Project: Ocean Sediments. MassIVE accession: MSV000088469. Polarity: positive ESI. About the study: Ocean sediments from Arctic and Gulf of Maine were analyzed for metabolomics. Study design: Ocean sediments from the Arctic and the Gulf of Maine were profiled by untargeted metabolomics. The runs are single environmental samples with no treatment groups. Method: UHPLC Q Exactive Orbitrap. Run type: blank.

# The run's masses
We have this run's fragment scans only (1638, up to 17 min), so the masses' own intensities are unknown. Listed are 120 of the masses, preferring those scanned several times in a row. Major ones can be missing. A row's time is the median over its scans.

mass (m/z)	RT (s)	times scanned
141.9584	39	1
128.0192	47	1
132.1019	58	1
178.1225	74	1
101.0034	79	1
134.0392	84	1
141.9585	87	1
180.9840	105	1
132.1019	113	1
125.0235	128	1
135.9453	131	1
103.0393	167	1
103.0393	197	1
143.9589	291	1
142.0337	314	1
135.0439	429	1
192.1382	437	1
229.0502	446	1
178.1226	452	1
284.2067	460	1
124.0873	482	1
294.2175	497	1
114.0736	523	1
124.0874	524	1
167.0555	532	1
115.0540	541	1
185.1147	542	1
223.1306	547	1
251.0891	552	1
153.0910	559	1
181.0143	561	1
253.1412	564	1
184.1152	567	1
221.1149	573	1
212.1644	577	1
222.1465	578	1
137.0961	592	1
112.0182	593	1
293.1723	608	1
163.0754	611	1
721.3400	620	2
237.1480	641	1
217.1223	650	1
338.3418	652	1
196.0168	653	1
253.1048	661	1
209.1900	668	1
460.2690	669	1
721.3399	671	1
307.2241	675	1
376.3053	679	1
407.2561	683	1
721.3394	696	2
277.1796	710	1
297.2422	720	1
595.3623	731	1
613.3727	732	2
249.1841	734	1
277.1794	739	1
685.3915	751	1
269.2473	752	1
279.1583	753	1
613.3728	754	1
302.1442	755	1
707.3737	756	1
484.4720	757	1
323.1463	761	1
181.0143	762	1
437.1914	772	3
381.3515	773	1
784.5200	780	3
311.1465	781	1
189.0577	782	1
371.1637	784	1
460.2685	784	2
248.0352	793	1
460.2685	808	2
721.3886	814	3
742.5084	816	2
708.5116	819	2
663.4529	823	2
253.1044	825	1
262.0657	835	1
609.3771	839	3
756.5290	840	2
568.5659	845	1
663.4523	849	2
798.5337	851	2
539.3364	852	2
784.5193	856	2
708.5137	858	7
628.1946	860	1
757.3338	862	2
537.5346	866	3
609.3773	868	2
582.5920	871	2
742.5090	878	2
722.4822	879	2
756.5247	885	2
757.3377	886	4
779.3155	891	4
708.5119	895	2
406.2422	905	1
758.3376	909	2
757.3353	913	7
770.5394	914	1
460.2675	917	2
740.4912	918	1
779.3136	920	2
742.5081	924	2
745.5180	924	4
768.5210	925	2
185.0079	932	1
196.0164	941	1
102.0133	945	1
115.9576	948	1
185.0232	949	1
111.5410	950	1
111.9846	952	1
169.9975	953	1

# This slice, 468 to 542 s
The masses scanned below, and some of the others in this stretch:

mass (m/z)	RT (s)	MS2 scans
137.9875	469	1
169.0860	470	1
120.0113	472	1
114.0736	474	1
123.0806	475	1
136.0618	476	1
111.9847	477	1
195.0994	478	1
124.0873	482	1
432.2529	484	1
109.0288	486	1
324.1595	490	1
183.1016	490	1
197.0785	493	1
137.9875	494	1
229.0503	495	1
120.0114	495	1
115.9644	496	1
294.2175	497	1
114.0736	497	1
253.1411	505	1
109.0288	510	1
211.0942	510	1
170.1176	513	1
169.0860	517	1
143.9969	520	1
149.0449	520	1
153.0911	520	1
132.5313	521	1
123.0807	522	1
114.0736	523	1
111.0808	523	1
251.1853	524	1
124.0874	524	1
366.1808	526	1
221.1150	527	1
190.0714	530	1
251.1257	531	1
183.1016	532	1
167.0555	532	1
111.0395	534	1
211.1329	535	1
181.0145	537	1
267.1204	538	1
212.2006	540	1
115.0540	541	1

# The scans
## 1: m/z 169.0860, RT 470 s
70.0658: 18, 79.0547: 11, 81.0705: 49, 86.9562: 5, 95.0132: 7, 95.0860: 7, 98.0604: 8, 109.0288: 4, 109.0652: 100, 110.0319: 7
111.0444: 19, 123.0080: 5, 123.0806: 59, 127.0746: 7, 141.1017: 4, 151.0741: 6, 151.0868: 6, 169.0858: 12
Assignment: Level 4: C9H12O3 | [M+H]+.
Peaks: 169.0858 = precursor | 123.0806 = C8H11O+ loss of CH2O2 | 111.0444 = C6H7O2+ loss of C3H6O | 109.0652 = C7H9O+ loss of C2H4O2 | 109.0288 = C6H5O2+ loss of C3H8O | 95.0860 = C7H11+ loss of C2H2O3 | 95.0132 = C5H3O2+ loss of C4H10O | 81.0705 = C6H9+ loss of C3H4O3 | 79.0547 = C6H7+ loss of C3H6O3

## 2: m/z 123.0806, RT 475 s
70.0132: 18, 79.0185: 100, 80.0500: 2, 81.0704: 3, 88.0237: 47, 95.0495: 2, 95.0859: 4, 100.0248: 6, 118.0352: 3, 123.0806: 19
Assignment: Likely formula C8H10O ([M+H]+, ion C8H11O+). Estimated probability 0.96.
Peaks: 123.0806 = precursor | 95.0859 = C7H11+ loss of CO | 79.0185 = C5H3O+ loss of C3H8

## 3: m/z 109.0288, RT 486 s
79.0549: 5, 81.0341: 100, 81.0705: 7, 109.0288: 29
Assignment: Composition C6H5O2+; not identified further. Estimated probability 1.00.
Peaks: 109.0288 = precursor | 81.0341 = C5H5O+ loss of CO
Candidates, with the chance of each: 1,4-benzoquinone, O=C1C=CC(=O)C=C1 as [M+H]+ 0.23 | 1,2-Benzoquinone, O=C1C=CC=CC1=O as [M+H]+ 0.15 | 5-Hydroxymethyl-2-furancarboxaldehyde, O=Cc1ccc(CO)o1 as [M+H-H2O]+ 0.14 | Pyrogallol, Oc1cccc(O)c1O as [M+H-H2O]+ 0.04 | Hydroxyquinol, Oc1ccc(O)c(O)c1 as [M+H-H2O]+ 0.03 | not listed 0.41

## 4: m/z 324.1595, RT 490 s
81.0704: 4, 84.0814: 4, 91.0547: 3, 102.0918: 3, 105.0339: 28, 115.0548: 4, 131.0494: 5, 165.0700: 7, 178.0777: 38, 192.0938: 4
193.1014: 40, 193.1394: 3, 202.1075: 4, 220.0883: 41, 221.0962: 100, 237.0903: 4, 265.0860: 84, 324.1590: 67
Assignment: Composition C20H22NO3+; not identified further. Estimated probability 1.00.
Peaks: 324.1590 = precursor | 265.0860 = C17H13O3+ loss of C3H9N | 221.0962 = C16H13O+ | 220.0883 = C16H12O+• | 193.1014 = C15H13+ | 178.0777 = C14H10+• | 165.0700 = C13H9+ | 131.0494 = C9H7O+ | 115.0548 = C9H7+ | 105.0339 = C7H5O+ | 84.0814 = C5H10N+

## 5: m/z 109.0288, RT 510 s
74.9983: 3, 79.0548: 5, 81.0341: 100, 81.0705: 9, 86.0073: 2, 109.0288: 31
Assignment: Composition C6H5O2+; not identified further. Estimated probability 1.00.
Peaks: 109.0288 = precursor | 81.0341 = C5H5O+ loss of CO
Candidates, with the chance of each: 1,4-benzoquinone, O=C1C=CC(=O)C=C1 as [M+H]+ 0.23 | 1,2-Benzoquinone, O=C1C=CC=CC1=O as [M+H]+ 0.15 | 5-Hydroxymethyl-2-furancarboxaldehyde, O=Cc1ccc(CO)o1 as [M+H-H2O]+ 0.14 | Pyrogallol, Oc1cccc(O)c1O as [M+H-H2O]+ 0.04 | Hydroxyquinol, Oc1ccc(O)c(O)c1 as [M+H-H2O]+ 0.03 | not listed 0.41

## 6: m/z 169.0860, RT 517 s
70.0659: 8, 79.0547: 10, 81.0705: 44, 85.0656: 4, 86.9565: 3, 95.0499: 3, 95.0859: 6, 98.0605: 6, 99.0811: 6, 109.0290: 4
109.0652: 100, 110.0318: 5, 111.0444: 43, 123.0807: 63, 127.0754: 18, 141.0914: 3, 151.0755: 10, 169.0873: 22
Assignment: Likely formula C9H12O3 ([M+H]+, ion C9H13O3+). Estimated probability 0.94.
Peaks: 169.0873 = precursor | 151.0755 = C9H11O2+ loss of H2O | 127.0754 = C7H11O2+ loss of C2H2O | 123.0807 = C8H11O+ loss of CH2O2 | 111.0444 = C6H7O2+ loss of C3H6O | 109.0652 = C7H9O+ loss of C2H4O2 | 99.0811 = C6H11O+ loss of C3H2O2 | 95.0859 = C7H11+ loss of C2H2O3 | 85.0656 = C5H9O+ loss of C4H4O2 | 81.0705 = C6H9+ loss of C3H4O3 | 79.0547 = C6H7+ loss of C3H6O3
Candidates for C9H12O3 [M+H]+, with the chance of each: 3-methyl-2-(3-oxobutyl)-2H-furan-5-one, CC(=O)CCC1OC(=O)C=C1C 0.30 | 3,5-dimethyl-5-(2-oxopropyl)furan-2-one, CC(=O)CC1(C)C=C(C)C(=O)O1 0.10 | CC(=O)CCC1=C(C)COC1=O (in silico) 0.05 | not listed 0.55

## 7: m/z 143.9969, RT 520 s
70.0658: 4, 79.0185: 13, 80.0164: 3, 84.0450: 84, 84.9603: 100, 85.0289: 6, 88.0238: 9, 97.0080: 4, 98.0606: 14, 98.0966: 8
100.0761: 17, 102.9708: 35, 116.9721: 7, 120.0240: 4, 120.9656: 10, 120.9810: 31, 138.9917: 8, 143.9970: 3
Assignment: Low-mass fragments fit 79.0185 C5H3O+.

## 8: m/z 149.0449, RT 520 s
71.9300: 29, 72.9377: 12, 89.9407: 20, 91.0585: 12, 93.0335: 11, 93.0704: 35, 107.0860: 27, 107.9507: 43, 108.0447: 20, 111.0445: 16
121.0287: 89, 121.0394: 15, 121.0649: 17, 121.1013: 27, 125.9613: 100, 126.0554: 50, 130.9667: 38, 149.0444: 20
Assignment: Low-mass fragments fit 126.0554 C6H8NO2+, 121.0394 C6H5N2O+, 111.0445 C6H7O2+.

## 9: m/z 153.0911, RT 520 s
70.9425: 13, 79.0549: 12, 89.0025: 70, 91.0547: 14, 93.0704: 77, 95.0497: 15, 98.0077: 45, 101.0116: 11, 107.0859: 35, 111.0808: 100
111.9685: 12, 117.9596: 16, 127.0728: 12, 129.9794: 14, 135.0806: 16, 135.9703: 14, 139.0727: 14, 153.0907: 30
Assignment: Composition C9H13O2+; not identified further. Estimated probability 0.98.
Peaks: 153.0907 = precursor | 135.0806 = C9H11O+ loss of H2O | 111.0808 = C7H11O+ loss of C2H2O | 107.0859 = C8H11+ loss of CH2O2 | 95.0497 = C6H7O+ loss of C3H6O | 93.0704 = C7H9+ loss of C2H4O2 | 91.0547 = C7H7+ loss of C2H6O2 | 79.0549 = C6H7+ loss of C3H6O2

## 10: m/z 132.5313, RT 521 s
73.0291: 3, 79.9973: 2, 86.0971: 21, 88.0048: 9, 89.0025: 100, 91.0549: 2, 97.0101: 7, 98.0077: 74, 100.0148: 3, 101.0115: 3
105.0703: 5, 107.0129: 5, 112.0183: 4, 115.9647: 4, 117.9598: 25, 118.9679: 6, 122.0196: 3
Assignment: No annotation.

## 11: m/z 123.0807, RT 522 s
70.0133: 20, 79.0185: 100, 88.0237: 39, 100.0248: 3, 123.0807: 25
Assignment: Likely formula C8H10O ([M+H]+, ion C8H11O+). Estimated probability 0.96.
Peaks: 123.0807 = precursor | 79.0185 = C5H3O+ loss of C3H8

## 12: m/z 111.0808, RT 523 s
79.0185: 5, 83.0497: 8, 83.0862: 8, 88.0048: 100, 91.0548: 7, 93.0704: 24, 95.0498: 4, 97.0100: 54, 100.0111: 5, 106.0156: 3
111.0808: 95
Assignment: Mass differences fit H2O to 93.0704. Low-mass fragments fit 93.0704 C7H9+, 83.0862 C6H11+, 83.0497 C5H7O+.

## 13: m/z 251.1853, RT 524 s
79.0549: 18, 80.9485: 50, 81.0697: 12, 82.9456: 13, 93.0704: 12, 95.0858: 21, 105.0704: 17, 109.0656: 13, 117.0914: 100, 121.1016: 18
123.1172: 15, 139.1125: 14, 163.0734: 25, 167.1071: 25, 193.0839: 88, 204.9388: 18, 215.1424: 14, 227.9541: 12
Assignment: Low-mass fragments fit 117.0914 C6H13O2+, 79.0549 C6H7+.

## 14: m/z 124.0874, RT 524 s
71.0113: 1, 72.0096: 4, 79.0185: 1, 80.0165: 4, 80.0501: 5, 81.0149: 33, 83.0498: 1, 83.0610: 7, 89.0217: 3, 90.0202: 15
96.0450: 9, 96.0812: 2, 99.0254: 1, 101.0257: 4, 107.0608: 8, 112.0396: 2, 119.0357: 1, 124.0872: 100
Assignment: Likely formula C6H9N3 ([M+H]+, ion C6H10N3+).

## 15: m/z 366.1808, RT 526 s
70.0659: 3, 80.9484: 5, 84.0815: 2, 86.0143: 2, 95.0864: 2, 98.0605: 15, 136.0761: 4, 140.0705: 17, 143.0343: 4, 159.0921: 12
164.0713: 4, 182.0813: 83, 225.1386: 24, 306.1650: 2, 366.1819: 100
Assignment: C21H24N3O3+ fits the precursor's mass; [M+H]+ of C21H23N3O3. Structure not assigned.
Peaks: 366.1819 = precursor | 225.1386 = C15H17N2+ | 182.0813 = C9H12NO3+ | 164.0713 = C9H10NO2+ | 159.0921 = C10H11N2+ | 140.0705 = C7H10NO2+ | 136.0761 = C8H10NO+ | 98.0605 = C5H8NO+

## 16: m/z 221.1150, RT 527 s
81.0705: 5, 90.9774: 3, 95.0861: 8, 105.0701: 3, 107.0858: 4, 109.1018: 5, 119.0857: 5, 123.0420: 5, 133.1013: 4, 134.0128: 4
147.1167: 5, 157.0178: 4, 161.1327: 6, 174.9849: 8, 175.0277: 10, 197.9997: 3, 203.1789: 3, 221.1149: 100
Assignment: Low-mass fragments fit 109.1018 C8H13+, 107.0858 C8H11+, 95.0861 C7H11+, 81.0705 C6H9+.

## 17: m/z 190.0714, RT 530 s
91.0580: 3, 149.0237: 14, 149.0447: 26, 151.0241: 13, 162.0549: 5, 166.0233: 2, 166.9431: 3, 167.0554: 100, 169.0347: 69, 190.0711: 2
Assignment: Likely siloxane background ion. Estimated probability 0.95.

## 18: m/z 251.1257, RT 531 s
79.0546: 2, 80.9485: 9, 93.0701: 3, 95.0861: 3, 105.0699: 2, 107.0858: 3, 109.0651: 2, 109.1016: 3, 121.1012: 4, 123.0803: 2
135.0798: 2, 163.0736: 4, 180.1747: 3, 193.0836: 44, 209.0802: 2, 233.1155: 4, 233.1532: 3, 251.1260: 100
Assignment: Best ion formula, uncertain: C12H20NaO4+. Estimated probability 0.63.
Peaks: 251.1260 = precursor | 233.1155 = C12H18NaO3+ loss of H2O | 193.0836 = C9H14NaO3+ loss of C3H6O | 163.0736 = C8H12NaO2+ loss of C4H8O2 | 135.0798 = C9H11O+ | 123.0803 = C8H11O+ | 121.1012 = C9H13+ | 109.1016 = C8H13+ | 109.0651 = C7H9O+ | 107.0858 = C8H11+ | 105.0699 = C8H9+ | 95.0861 = C7H11+ | 93.0701 = C7H9+ | 79.0546 = C6H7+

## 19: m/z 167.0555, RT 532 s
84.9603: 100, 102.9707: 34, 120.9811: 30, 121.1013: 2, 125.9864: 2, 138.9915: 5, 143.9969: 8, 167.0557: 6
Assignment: Best ion formula, uncertain: C6H7N4O2+. Some main peaks are unassigned, so the spectrum may be mixed.

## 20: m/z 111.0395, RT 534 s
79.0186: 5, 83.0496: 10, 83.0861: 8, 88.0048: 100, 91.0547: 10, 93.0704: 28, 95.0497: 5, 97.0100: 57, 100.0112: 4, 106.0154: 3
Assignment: No confident match or formula.

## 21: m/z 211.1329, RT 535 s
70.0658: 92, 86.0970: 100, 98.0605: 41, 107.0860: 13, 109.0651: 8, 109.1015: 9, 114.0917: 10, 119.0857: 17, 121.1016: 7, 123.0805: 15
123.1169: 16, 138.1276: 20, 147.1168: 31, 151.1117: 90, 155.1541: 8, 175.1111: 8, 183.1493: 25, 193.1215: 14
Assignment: Mass differences fit C2H4O2 to 151.1117, CH2O2 + H2O to 147.1168. Low-mass fragments fit 151.1117 C10H15O+, 147.1168 C11H15+, 138.1276 C9H16N+, 123.1169 C9H15+, 123.0805 C8H11O+, 121.1016 C9H13+, 119.0857 C9H11+, 109.1015 C8H13+, 109.0651 C7H9O+, 107.0860 C8H11+, 86.0970 C5H12N+. Possible markers: 86.0970 (leucine or isoleucine immonium).

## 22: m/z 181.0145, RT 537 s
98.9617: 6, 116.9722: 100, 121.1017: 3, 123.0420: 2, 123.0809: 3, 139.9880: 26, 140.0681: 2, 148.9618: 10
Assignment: Likely inorganic or metal-containing ion. Estimated probability 0.80.

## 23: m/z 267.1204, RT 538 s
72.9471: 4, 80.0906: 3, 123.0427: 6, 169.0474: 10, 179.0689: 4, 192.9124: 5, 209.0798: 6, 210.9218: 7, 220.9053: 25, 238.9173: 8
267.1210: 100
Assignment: Best ion formula, uncertain: C12H20NaO5+. This spectrum alone may not be enough to confirm it.

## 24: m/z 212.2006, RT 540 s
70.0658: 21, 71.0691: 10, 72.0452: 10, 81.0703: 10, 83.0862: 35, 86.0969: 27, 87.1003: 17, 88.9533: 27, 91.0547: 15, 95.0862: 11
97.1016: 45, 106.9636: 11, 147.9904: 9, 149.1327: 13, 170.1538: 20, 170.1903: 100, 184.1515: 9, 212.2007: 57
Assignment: Likely formula C13H25NO ([M+H]+, ion C13H26NO+). Estimated probability 0.80.
Peaks: 212.2007 = precursor | 170.1903 = C11H24N+ loss of C2H2O | 170.1538 = C10H20NO+ loss of C3H6 | 149.1327 = C11H17+ | 97.1016 = C7H13+ | 95.0862 = C7H11+ | 91.0547 = C7H7+ | 86.0969 = C5H12N+ | 83.0862 = C6H11+ | 81.0703 = C6H9+ | 72.0452 = C3H6NO+ | 70.0658 = C4H8N+
Candidates for C13H25NO [M+H]+, with the chance of each: N-undec-10-enylacetamide, C=CCCCCCCCCCNC(C)=O 0.13 | not listed 0.87

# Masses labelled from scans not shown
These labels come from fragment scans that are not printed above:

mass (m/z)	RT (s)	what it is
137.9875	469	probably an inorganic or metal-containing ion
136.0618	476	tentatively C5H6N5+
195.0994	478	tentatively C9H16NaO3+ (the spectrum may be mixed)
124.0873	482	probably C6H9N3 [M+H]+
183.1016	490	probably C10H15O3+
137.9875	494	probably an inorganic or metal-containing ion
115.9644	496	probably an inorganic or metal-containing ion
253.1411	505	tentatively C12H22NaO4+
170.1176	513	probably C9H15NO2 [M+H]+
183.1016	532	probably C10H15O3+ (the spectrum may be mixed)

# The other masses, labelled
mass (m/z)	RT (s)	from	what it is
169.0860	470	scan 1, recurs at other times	probably C9H12O3 [M+H]+ (perhaps background, or a peak's tail)
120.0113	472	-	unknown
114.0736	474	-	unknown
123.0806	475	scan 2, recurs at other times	probably C8H10O [M+H]+ (perhaps background, or a peak's tail)
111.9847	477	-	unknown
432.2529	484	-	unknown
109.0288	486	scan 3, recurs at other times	C6H5O2+ (perhaps background, or a peak's tail)
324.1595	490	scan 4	C20H22NO3+
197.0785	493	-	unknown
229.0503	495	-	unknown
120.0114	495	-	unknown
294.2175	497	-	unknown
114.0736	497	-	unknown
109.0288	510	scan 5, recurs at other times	C6H5O2+ (perhaps background, or a peak's tail)
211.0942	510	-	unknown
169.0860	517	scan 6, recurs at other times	probably C9H12O3 [M+H]+ (perhaps background, or a peak's tail)
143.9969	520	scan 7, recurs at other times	unknown (perhaps background, or a peak's tail)
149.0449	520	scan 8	unknown
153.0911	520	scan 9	C9H13O2+
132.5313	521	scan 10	unknown
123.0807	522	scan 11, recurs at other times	probably C8H10O [M+H]+ (perhaps background, or a peak's tail)
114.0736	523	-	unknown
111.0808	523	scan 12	unknown
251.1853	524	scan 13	unknown
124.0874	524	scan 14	probably C6H9N3 [M+H]+
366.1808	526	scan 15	probably C21H23N3O3 [M+H]+
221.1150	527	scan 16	unknown
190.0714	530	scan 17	probably a siloxane background ion
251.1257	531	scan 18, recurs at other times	tentatively C12H20NaO4+ (perhaps background, or a peak's tail)
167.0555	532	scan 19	tentatively C6H7N4O2+ (the spectrum may be mixed)
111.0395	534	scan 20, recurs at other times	unknown (perhaps background, or a peak's tail)
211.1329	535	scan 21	unknown
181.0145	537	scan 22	probably an inorganic or metal-containing ion
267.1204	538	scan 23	tentatively C12H20NaO5+
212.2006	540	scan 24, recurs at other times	probably C13H25NO [M+H]+ (perhaps background, or a peak's tail)
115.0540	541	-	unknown